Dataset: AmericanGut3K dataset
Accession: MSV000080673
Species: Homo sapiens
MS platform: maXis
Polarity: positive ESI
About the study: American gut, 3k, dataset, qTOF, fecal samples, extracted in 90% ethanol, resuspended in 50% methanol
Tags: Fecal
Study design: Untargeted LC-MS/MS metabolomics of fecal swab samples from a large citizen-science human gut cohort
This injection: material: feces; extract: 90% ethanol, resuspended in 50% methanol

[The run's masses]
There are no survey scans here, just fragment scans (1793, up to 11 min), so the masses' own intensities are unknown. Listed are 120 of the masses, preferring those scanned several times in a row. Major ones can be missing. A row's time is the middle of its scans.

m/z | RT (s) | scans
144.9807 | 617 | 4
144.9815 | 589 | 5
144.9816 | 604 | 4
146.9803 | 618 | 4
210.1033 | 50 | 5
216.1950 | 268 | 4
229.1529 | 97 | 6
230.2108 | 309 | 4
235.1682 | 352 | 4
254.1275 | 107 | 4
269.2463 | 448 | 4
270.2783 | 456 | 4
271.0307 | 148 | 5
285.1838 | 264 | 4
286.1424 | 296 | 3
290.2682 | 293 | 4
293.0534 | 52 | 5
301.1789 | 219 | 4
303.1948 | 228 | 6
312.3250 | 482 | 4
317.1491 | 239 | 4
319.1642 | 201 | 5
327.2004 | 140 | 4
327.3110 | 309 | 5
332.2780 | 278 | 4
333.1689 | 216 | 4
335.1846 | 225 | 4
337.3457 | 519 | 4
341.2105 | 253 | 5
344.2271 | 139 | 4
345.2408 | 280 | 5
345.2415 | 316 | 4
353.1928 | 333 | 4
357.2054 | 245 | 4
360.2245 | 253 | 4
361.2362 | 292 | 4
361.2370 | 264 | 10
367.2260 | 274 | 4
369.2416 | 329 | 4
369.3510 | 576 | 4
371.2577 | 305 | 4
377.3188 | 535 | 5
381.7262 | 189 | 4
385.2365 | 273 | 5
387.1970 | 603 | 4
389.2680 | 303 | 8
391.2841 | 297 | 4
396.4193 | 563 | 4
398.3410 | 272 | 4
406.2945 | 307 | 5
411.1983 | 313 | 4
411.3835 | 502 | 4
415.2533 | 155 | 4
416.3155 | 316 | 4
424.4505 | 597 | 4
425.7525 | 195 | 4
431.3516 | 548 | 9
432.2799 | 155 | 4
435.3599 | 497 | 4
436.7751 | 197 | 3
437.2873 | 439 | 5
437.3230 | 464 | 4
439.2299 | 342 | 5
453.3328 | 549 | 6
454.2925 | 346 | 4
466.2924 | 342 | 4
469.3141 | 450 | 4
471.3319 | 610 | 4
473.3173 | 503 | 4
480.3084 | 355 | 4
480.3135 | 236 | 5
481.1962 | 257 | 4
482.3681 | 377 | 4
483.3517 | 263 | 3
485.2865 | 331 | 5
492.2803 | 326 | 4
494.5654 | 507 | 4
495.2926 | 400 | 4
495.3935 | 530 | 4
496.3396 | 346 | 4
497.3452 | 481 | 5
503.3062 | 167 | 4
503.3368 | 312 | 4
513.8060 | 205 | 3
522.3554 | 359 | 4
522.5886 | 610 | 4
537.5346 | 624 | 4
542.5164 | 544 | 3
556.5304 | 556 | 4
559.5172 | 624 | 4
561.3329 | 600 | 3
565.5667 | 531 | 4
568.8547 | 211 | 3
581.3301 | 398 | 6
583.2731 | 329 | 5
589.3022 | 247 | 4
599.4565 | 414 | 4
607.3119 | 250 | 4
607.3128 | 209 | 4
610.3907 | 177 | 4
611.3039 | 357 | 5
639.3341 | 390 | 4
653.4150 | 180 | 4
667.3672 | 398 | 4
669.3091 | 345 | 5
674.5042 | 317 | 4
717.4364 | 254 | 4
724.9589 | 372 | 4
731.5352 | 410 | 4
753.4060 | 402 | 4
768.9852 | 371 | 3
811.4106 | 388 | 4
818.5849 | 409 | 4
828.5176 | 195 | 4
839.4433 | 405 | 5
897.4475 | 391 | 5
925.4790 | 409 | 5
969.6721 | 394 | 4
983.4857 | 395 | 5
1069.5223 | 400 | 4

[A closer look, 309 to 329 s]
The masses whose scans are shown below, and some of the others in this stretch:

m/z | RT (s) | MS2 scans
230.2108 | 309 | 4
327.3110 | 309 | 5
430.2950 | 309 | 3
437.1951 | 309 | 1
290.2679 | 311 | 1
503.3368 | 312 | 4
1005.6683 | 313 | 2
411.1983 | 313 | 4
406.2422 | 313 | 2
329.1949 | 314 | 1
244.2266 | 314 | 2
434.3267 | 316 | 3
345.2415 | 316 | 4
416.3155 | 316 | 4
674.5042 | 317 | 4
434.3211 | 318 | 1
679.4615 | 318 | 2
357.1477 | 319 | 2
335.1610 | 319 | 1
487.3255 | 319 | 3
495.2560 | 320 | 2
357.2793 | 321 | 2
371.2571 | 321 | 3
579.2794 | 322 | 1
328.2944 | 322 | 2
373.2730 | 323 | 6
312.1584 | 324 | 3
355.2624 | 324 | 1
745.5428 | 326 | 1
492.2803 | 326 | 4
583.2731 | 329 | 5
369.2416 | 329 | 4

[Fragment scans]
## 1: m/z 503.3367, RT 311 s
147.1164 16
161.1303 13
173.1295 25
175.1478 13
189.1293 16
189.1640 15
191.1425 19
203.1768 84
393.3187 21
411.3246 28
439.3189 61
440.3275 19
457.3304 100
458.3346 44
Likely Medicagenic acid, CC1(C)CCC2(C(=O)O)CCC3(C)C(=CCC4C5(C)CC(O)C(O)C(C)(C(=O)O)C5CCC43C)C2C1 or a close isomer (C30H46O6, [M+H]+). (p = 0.73).
Chance of each structure for C30H46O6 [M+H]+: Medicagenic acid, CC1(C)CCC2(C(=O)O)CCC3(C)C(=CCC4C5(C)CC(O)C(O)C(C)(C(=O)O)C5CCC43C)C2C1, p=0.47; CC1CCC2(C(=O)O)CCC3(C(=O)O)C(=CCC4C5(C)CC(O)C(O)C(C)(C)C5CCC43C)C2C1C, p=0.05; CC1CCC2(C(=O)O)CCC3(C)C(=CCC4C5(C)CC(O)C(O)C(C)(C(=O)O)C5CCC43C)C2C1C (in silico), p=0.03; other, p=0.45
Peaks: m/z 457.3304 C29H45O4+ loss of CH2O2; m/z 440.3275 C29H44O3+•; m/z 439.3189 C29H43O3+ loss of CH2O2 + H2O; m/z 411.3246 C28H43O2+ loss of C2H4O4; m/z 191.1425 C13H19O+; m/z 189.1640 C14H21+; m/z 175.1478 C13H19+; m/z 147.1164 C11H15+

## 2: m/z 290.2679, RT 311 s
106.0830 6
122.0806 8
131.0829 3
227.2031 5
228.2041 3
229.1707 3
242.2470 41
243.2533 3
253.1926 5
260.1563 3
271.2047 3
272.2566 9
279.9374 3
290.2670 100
Best ion formula, uncertain: C16H36NO3+. (p = 0.72).
Peaks: m/z 290.2670 C16H36NO3+ precursor; m/z 272.2566 C16H34NO2+ loss of H2O; m/z 242.2470 C15H32NO+ loss of CH4O2; m/z 122.0806 C4H12NO3+

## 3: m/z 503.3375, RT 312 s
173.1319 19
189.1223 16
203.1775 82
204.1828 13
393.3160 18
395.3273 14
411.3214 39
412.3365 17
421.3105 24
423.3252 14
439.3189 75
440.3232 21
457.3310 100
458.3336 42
Composition C30H47O6+; not identified further. A better scan would help confirm this.

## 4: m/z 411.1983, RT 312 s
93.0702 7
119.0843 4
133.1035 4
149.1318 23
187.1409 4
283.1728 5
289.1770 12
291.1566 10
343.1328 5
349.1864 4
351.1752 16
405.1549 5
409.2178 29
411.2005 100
Best ion formula, uncertain: C19H32NaO8+. (p = 0.83).
Peaks: m/z 411.2005 C19H32NaO8+ precursor; m/z 351.1752 C17H28NaO6+ loss of C2H4O2; m/z 349.1864 C16H29O8+ loss of C3H3Na; m/z 289.1770 C16H26NaO3+; m/z 283.1728 C12H27O7+; m/z 149.1318 C11H17+; m/z 119.0843 C9H11+; m/z 93.0702 C7H9+

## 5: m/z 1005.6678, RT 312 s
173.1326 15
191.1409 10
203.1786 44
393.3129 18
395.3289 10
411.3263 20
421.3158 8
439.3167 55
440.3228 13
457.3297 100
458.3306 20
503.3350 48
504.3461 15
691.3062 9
Appears at about the same time as scan 1, and together they fit one molecule, C30H46O6, as [M+H]+ there and [2M+H]+ here. The ion is then C60H93O12+.
Peaks: m/z 504.3461 C30H48O6+•; m/z 503.3350 C30H47O6+; m/z 457.3297 C29H45O4+; m/z 421.3158 C22H45O7+; m/z 411.3263 C28H43O2+; m/z 395.3289 C28H43O+; m/z 393.3129 C28H41O+; m/z 203.1786 C15H23+; m/z 173.1326 C13H17+

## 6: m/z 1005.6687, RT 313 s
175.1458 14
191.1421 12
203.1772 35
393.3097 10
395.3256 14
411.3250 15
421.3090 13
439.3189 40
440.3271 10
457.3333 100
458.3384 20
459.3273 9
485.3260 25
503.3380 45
Elutes with scan 1, and the two masses fit one molecule, C30H46O6, as [M+H]+ there and [2M+H]+ here. That would make the ion C60H93O12+.

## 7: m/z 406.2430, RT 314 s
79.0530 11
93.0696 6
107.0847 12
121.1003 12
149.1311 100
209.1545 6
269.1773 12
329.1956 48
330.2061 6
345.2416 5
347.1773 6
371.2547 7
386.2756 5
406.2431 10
Best ion formula, uncertain: C19H36NO8+. A better scan would help confirm this.

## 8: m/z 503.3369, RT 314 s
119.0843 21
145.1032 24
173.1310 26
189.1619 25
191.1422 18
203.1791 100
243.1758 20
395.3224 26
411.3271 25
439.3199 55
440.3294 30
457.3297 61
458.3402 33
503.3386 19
Likely Medicagenic acid, CC1(C)CCC2(C(=O)O)CCC3(C)C(=CCC4C5(C)CC(O)C(O)C(C)(C(=O)O)C5CCC43C)C2C1 (C30H46O6, [M+H]+). (p = 0.77).
Chance of each structure for C30H46O6 [M+H]+: Medicagenic acid, CC1(C)CCC2(C(=O)O)CCC3(C)C(=CCC4C5(C)CC(O)C(O)C(C)(C(=O)O)C5CCC43C)C2C1, p=0.77; CC1CCC2(C(=O)O)CCC3(C(=O)O)C(=CCC4C5(C)CC(O)C(O)C(C)(C)C5CCC43C)C2C1C, p=0.05; other, p=0.18
Peaks: m/z 503.3386 C30H47O6+ precursor; m/z 458.3402 C29H46O4+•; m/z 457.3297 C29H45O4+ loss of CH2O2; m/z 440.3294 C29H44O3+•; m/z 439.3199 C29H43O3+ loss of CH2O2 + H2O; m/z 411.3271 C28H43O2+ loss of C2H4O4; m/z 203.1791 C15H23+; m/z 191.1422 C13H19O+; m/z 173.1310 C13H17+; m/z 119.0843 C9H11+

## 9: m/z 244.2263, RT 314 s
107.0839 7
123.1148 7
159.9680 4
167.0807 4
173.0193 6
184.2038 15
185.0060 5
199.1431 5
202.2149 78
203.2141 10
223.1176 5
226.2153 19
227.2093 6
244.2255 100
Likely formula C14H29NO2 ([M+H]+, ion C14H30NO2+). A better scan would help confirm this. (p = 0.89).
Chance of each structure for C14H29NO2 [M+H]+: N-(12-hydroxydodecyl)acetamide, CC(=O)NCCCCCCCCCCCCO, p=0.28; N-[(11R)-11-hydroxydodecyl]acetamide, CC(=O)NCCCCCCCCCCC(C)O, p=0.06; other, p=0.66
Peaks: m/z 244.2255 C14H30NO2+ precursor; m/z 226.2153 C14H28NO+ loss of H2O; m/z 202.2149 C12H28NO+ loss of C2H2O

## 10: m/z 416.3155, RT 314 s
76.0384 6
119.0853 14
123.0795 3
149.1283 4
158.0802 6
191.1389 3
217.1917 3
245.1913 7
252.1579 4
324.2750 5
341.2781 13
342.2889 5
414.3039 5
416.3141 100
Likely Glycolithocholic acid, CC(CCC(=O)NCC(=O)O)C1CCC2C3CCC4CC(O)CCC4(C)C3CCC12C or a close isomer (C26H43NO4, [M+H-H2O]+).

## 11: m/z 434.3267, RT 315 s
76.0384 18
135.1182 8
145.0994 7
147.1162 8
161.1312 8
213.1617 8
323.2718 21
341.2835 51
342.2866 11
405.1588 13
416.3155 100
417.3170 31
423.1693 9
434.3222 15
Appears at about the same time as scan 10, and the two masses fit one molecule, C26H43NO4, as [M+H-H2O]+ there and [M+H]+ here. [M+H]+ of C26H43NO4; best candidate, uncertain: Glycolithocholic acid, CC(CCC(=O)NCC(=O)O)C1CCC2C3CCC4CC(O)CCC4(C)C3CCC12C. (p = 0.54).
Chance of each structure for C26H43NO4 [M+H]+: Glycolithocholic acid, CC(CCC(=O)NCC(=O)O)C1CCC2C3CCC4CC(O)CCC4(C)C3CCC12C, p=0.54; CC(CC(O)C(=O)NCC(=O)O)C1CCC2C3CCC4CCCCC4(C)C3CCC12C, p=0.03; other, p=0.43
Peaks: m/z 416.3155 C26H42NO3+ loss of H2O; m/z 341.2835 C24H37O+ loss of C2H7NO3; m/z 323.2718 C24H35+; m/z 161.1312 C12H17+; m/z 147.1162 C11H15+; m/z 76.0384 C2H6NO2+

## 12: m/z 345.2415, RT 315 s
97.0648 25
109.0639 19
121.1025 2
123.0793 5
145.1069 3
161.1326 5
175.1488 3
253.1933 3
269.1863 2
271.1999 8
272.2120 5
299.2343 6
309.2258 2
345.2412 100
[M+H]+ of C22H32O3; best candidate, uncertain: 3-oxo-23,24-bisnor-4-cholenoate, CC(C(=O)O)C1CCC2C3CCC4=CC(=O)CCC4(C)C3CCC12C. (p = 0.53). Class: Steroids and steroid derivatives.
Chance of each structure for C22H32O3 [M+H]+: 3-oxo-23,24-bisnor-4-cholenoate, CC(C(=O)O)C1CCC2C3CCC4=CC(=O)CCC4(C)C3CCC12C, p=0.53; CC(O)(C=O)C1CCC2C3CCC4=CC(=O)CCC4(C)C3CCC21C, p=0.06; Testosterone propionate, CCC(=O)OC1CCC2C3CC=C4CC(=O)CCC4(C)C3CCC12C, p=0.04; other, p=0.37
Peaks: m/z 345.2412 C22H33O3+ precursor; m/z 299.2343 C21H31O+ loss of CH2O2; m/z 272.2120 C19H28O+•; m/z 253.1933 C19H25+ loss of C3H8O3; m/z 175.1488 C13H19+; m/z 161.1326 C12H17+; m/z 123.0793 C8H11O+; m/z 109.0639 C7H9O+; m/z 97.0648 C6H9O+

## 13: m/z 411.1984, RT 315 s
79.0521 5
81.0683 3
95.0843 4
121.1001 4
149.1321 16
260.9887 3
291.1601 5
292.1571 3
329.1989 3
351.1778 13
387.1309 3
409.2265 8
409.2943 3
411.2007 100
Best ion formula, uncertain: C19H32NaO8+. (p = 0.82).
Peaks: m/z 411.2007 C19H32NaO8+ precursor; m/z 351.1778 C17H28NaO6+ loss of C2H4O2; m/z 291.1601 C17H23O4+; m/z 149.1321 C11H17+; m/z 121.1001 C9H13+; m/z 95.0843 C7H11+

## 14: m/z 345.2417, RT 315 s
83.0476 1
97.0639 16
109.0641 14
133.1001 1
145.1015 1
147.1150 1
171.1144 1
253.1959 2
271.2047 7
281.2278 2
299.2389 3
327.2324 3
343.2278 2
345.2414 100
[M+H]+ of C22H32O3; best candidate, uncertain: 3-oxo-23,24-bisnor-4-cholenoate, CC(C(=O)O)C1CCC2C3CCC4=CC(=O)CCC4(C)C3CCC12C. (p = 0.55). Class: Steroids and steroid derivatives.
Chance of each structure for C22H32O3 [M+H]+: 3-oxo-23,24-bisnor-4-cholenoate, CC(C(=O)O)C1CCC2C3CCC4=CC(=O)CCC4(C)C3CCC12C, p=0.55; CC(O)(C=O)C1CCC2C3CCC4=CC(=O)CCC4(C)C3CCC21C, p=0.06; Testosterone propionate, CCC(=O)OC1CCC2C3CC=C4CC(=O)CCC4(C)C3CCC12C, p=0.04; other, p=0.35
Peaks: m/z 345.2414 C22H33O3+ precursor; m/z 327.2324 C22H31O2+ loss of H2O; m/z 271.2047 C19H27O+ loss of C3H6O2; m/z 253.1959 C19H25+ loss of C3H8O3; m/z 145.1015 C11H13+; m/z 133.1001 C10H13+; m/z 109.0641 C7H9O+; m/z 97.0639 C6H9O+

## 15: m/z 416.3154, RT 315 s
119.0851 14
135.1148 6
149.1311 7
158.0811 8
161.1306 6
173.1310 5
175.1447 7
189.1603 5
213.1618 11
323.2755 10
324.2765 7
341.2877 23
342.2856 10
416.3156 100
Composition C26H42NO3+; not identified further. A better scan would help confirm this.

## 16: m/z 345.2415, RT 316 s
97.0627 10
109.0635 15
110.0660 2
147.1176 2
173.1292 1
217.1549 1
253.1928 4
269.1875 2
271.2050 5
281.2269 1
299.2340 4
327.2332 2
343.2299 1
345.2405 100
Composition C22H33O3+; not identified further. A better scan would help confirm this.

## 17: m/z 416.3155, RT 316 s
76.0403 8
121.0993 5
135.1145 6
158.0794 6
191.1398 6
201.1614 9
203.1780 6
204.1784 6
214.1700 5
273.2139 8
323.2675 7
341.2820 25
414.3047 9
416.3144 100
Composition C26H42NO3+; not identified further.

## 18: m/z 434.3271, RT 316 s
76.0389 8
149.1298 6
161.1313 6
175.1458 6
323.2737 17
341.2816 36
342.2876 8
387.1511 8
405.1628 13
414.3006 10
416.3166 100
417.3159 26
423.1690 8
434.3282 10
Appears at about the same time as scan 10, and the two masses fit one molecule, C26H43NO4, as [M+H-H2O]+ there and [M+H]+ here. [M+H]+ of C26H43NO4; best candidate, uncertain: Glycolithocholic acid, CC(CCC(=O)NCC(=O)O)C1CCC2C3CCC4CC(O)CCC4(C)C3CCC12C. (p = 0.53). Class: Steroids and steroid derivatives.
Chance of each structure for C26H43NO4 [M+H]+: Glycolithocholic acid, CC(CCC(=O)NCC(=O)O)C1CCC2C3CCC4CC(O)CCC4(C)C3CCC12C, p=0.53; CC(CC(O)C(=O)NCC(=O)O)C1CCC2C3CCC4CCCCC4(C)C3CCC12C, p=0.03; other, p=0.44
Peaks: m/z 434.3282 C26H44NO4+ precursor; m/z 416.3166 C26H42NO3+ loss of H2O; m/z 341.2816 C24H37O+ loss of C2H7NO3; m/z 323.2737 C24H35+; m/z 161.1313 C12H17+; m/z 76.0389 C2H6NO2+

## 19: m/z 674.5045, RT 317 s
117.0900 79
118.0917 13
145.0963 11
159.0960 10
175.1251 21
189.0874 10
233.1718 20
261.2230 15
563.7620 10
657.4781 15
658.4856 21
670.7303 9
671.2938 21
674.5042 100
Composition C33H72NO12+; not identified further. A better scan would help confirm this.

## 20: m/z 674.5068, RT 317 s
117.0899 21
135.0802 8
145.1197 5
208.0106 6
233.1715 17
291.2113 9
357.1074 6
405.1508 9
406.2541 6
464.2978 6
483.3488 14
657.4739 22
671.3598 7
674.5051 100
Composition C33H72NO12+; not identified further. A better scan would help confirm this.

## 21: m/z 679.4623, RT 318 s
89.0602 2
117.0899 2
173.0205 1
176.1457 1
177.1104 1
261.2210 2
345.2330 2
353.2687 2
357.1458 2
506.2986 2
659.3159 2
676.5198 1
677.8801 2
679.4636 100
Best ion formula, uncertain: C33H68NaO12+. This ion alone may not settle the call.

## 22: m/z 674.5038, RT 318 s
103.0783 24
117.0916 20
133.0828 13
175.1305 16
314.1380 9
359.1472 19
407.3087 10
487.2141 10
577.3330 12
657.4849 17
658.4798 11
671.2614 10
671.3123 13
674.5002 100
Composition C33H72NO12+; not identified further. A better scan would help confirm this.

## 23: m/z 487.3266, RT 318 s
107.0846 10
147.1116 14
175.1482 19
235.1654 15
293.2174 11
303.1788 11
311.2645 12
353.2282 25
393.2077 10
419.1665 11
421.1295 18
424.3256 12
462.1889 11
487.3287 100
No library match. No formula scored well. Low-mass fragments fit 147.1116 C6H15N2O2+, 107.0846 C8H11+.

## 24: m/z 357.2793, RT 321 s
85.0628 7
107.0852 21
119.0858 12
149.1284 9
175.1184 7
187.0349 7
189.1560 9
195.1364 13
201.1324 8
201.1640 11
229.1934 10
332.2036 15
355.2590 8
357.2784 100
Best ion formula, uncertain: C24H37O2+.

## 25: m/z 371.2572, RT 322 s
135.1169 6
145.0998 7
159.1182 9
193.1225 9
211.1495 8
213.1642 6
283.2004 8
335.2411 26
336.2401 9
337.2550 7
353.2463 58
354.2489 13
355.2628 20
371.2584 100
Composition C24H35O3+; not identified further. A better scan would help confirm this.

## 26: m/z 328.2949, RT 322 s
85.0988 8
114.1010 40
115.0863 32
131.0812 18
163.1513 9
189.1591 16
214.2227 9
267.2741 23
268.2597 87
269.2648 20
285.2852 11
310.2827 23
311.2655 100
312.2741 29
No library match. No formula scored well. Losses from the precursor: H2O to 310.2827. Low-mass fragments fit 131.0812 C5H11N2O2+, 115.0863 C5H11N2O+.

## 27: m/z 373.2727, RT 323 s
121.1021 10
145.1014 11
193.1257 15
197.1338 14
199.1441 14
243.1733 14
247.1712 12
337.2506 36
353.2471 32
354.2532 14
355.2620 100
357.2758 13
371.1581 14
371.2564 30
Composition C24H37O3+; not identified further. A better scan would help confirm this. (p = 0.97).
Peaks: m/z 355.2620 C24H35O2+ loss of H2O; m/z 337.2506 C24H33O+ loss of 2 H2O; m/z 243.1733 C17H23O+; m/z 145.1014 C11H13+

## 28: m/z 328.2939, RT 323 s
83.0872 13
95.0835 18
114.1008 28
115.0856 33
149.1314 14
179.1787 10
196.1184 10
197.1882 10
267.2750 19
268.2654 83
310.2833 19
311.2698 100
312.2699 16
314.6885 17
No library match. No formula scored well. Losses from the precursor: H2O to 310.2833. Low-mass fragments fit 115.0856 C5H11N2O+.

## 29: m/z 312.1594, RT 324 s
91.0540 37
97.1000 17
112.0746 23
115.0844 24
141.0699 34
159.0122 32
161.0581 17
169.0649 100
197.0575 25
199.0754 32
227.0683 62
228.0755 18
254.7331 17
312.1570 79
Likely Piperettine, O=C(C=CC=CC=Cc1ccc2c(c1)OCO2)N1CCCCC1 (C19H21NO3, [M+H]+). (p = 0.72). Class: Benzodioxoles.
Chance of each structure for C19H21NO3 [M+H]+: Piperettine, O=C(C=CC=CC=Cc1ccc2c(c1)OCO2)N1CCCCC1, p=0.72; other, p=0.28
Peaks: m/z 312.1570 C19H22NO3+ precursor; m/z 227.0683 C14H11O3+ loss of C5H11N; m/z 199.0754 C13H11O2+; m/z 169.0649 C12H9O+; m/z 141.0699 C11H9+; m/z 112.0746 C6H10NO+; m/z 97.1000 C7H13+; m/z 91.0540 C7H7+ benzyl/tropylium

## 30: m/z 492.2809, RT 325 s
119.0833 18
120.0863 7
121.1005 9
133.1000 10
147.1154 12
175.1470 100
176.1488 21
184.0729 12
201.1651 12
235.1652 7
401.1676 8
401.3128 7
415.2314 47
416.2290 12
Likely formula C23H38O10 ([M+NH4]+, ion C23H42NO10+). A better scan would help confirm this. (p = 0.87).
Peaks: m/z 416.2290 C20H34NO8+ loss of C3H8O2; m/z 415.2314 C21H35O8+ loss of C2H7NO2; m/z 175.1470 C13H19+; m/z 133.1000 C10H13+; m/z 121.1005 C9H13+

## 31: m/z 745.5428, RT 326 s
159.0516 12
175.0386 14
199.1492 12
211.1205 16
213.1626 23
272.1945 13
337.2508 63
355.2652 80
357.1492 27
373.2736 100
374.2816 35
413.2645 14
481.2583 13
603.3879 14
Best ion formula, uncertain: C48H73O6+.

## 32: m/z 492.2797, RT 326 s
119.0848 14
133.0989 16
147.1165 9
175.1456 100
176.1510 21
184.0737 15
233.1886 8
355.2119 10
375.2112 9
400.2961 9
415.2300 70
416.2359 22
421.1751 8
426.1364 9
Composition C23H42NO10+; not identified further. A better scan would help confirm this. Much of the strong signal is not assigned to this ion.

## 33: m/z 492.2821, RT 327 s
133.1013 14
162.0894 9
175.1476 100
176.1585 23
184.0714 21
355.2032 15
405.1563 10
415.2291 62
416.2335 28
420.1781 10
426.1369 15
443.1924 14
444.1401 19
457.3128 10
Likely formula C23H38O10 ([M+NH4]+, ion C23H42NO10+). A better scan would help confirm this. (p = 0.87).
Peaks: m/z 415.2291 C21H35O8+ loss of C2H7NO2; m/z 175.1476 C13H19+; m/z 133.1013 C10H13+

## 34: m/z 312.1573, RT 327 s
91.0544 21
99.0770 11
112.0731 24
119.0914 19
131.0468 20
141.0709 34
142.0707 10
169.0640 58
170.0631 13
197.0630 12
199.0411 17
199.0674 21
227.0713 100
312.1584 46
Composition C19H22NO3+; not identified further. A better scan would help confirm this.

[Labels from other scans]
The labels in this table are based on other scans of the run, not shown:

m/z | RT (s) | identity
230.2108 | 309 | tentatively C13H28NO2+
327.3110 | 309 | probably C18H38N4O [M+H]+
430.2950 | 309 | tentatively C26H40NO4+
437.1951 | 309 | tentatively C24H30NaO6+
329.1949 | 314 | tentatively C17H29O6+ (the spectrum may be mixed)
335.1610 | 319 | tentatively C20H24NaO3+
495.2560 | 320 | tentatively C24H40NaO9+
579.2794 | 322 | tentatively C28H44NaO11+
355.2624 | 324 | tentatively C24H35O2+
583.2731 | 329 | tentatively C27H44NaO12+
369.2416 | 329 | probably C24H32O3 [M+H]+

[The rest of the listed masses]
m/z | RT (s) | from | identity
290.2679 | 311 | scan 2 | tentatively C16H36NO3+
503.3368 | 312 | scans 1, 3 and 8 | likely Medicagenic acid or an isomer, C30H46O6 [M+H]+
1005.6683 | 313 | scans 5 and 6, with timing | probably [2M+H]+ of the molecule that gives 503.3368 (likely Medicagenic acid or an isomer)
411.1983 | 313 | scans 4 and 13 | tentatively C19H32NaO8+
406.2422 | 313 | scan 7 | tentatively C19H36NO8+
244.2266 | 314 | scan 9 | probably C14H29NO2 [M+H]+
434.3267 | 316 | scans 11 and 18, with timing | probably [M+H]+ of the molecule that gives 416.3155 (likely Glycolithocholic acid or an isomer)
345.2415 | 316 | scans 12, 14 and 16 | tentatively 3-oxo-23,24-bisnor-4-cholenoate, C22H32O3 [M+H]+
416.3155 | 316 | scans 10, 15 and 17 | likely Glycolithocholic acid or an isomer, C26H43NO4 [M+H-H2O]+
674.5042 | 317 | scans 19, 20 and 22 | probably C33H72NO12+
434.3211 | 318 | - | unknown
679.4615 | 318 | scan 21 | tentatively C33H68NaO12+
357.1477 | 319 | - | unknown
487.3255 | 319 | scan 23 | unknown
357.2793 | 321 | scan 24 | tentatively C24H37O2+
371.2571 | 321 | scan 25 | probably C24H35O3+
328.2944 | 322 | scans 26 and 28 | unknown
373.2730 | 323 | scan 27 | probably C24H37O3+
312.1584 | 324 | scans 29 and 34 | likely Piperettine, C19H21NO3 [M+H]+
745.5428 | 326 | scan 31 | tentatively C48H73O6+
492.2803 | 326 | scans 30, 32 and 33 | probably C23H38O10 [M+NH4]+

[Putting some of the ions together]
- At 312 s, 2 masses probably come from one molecule, likely Medicagenic acid or an isomer (C30H46O6): 503.3368 [M+H]+ and 1005.6683 [2M+H]+.
- At 316 s, 2 masses probably come from one molecule, likely Glycolithocholic acid or an isomer (C26H43NO4): 416.3155 [M+H-H2O]+ and 434.3267 [M+H]+.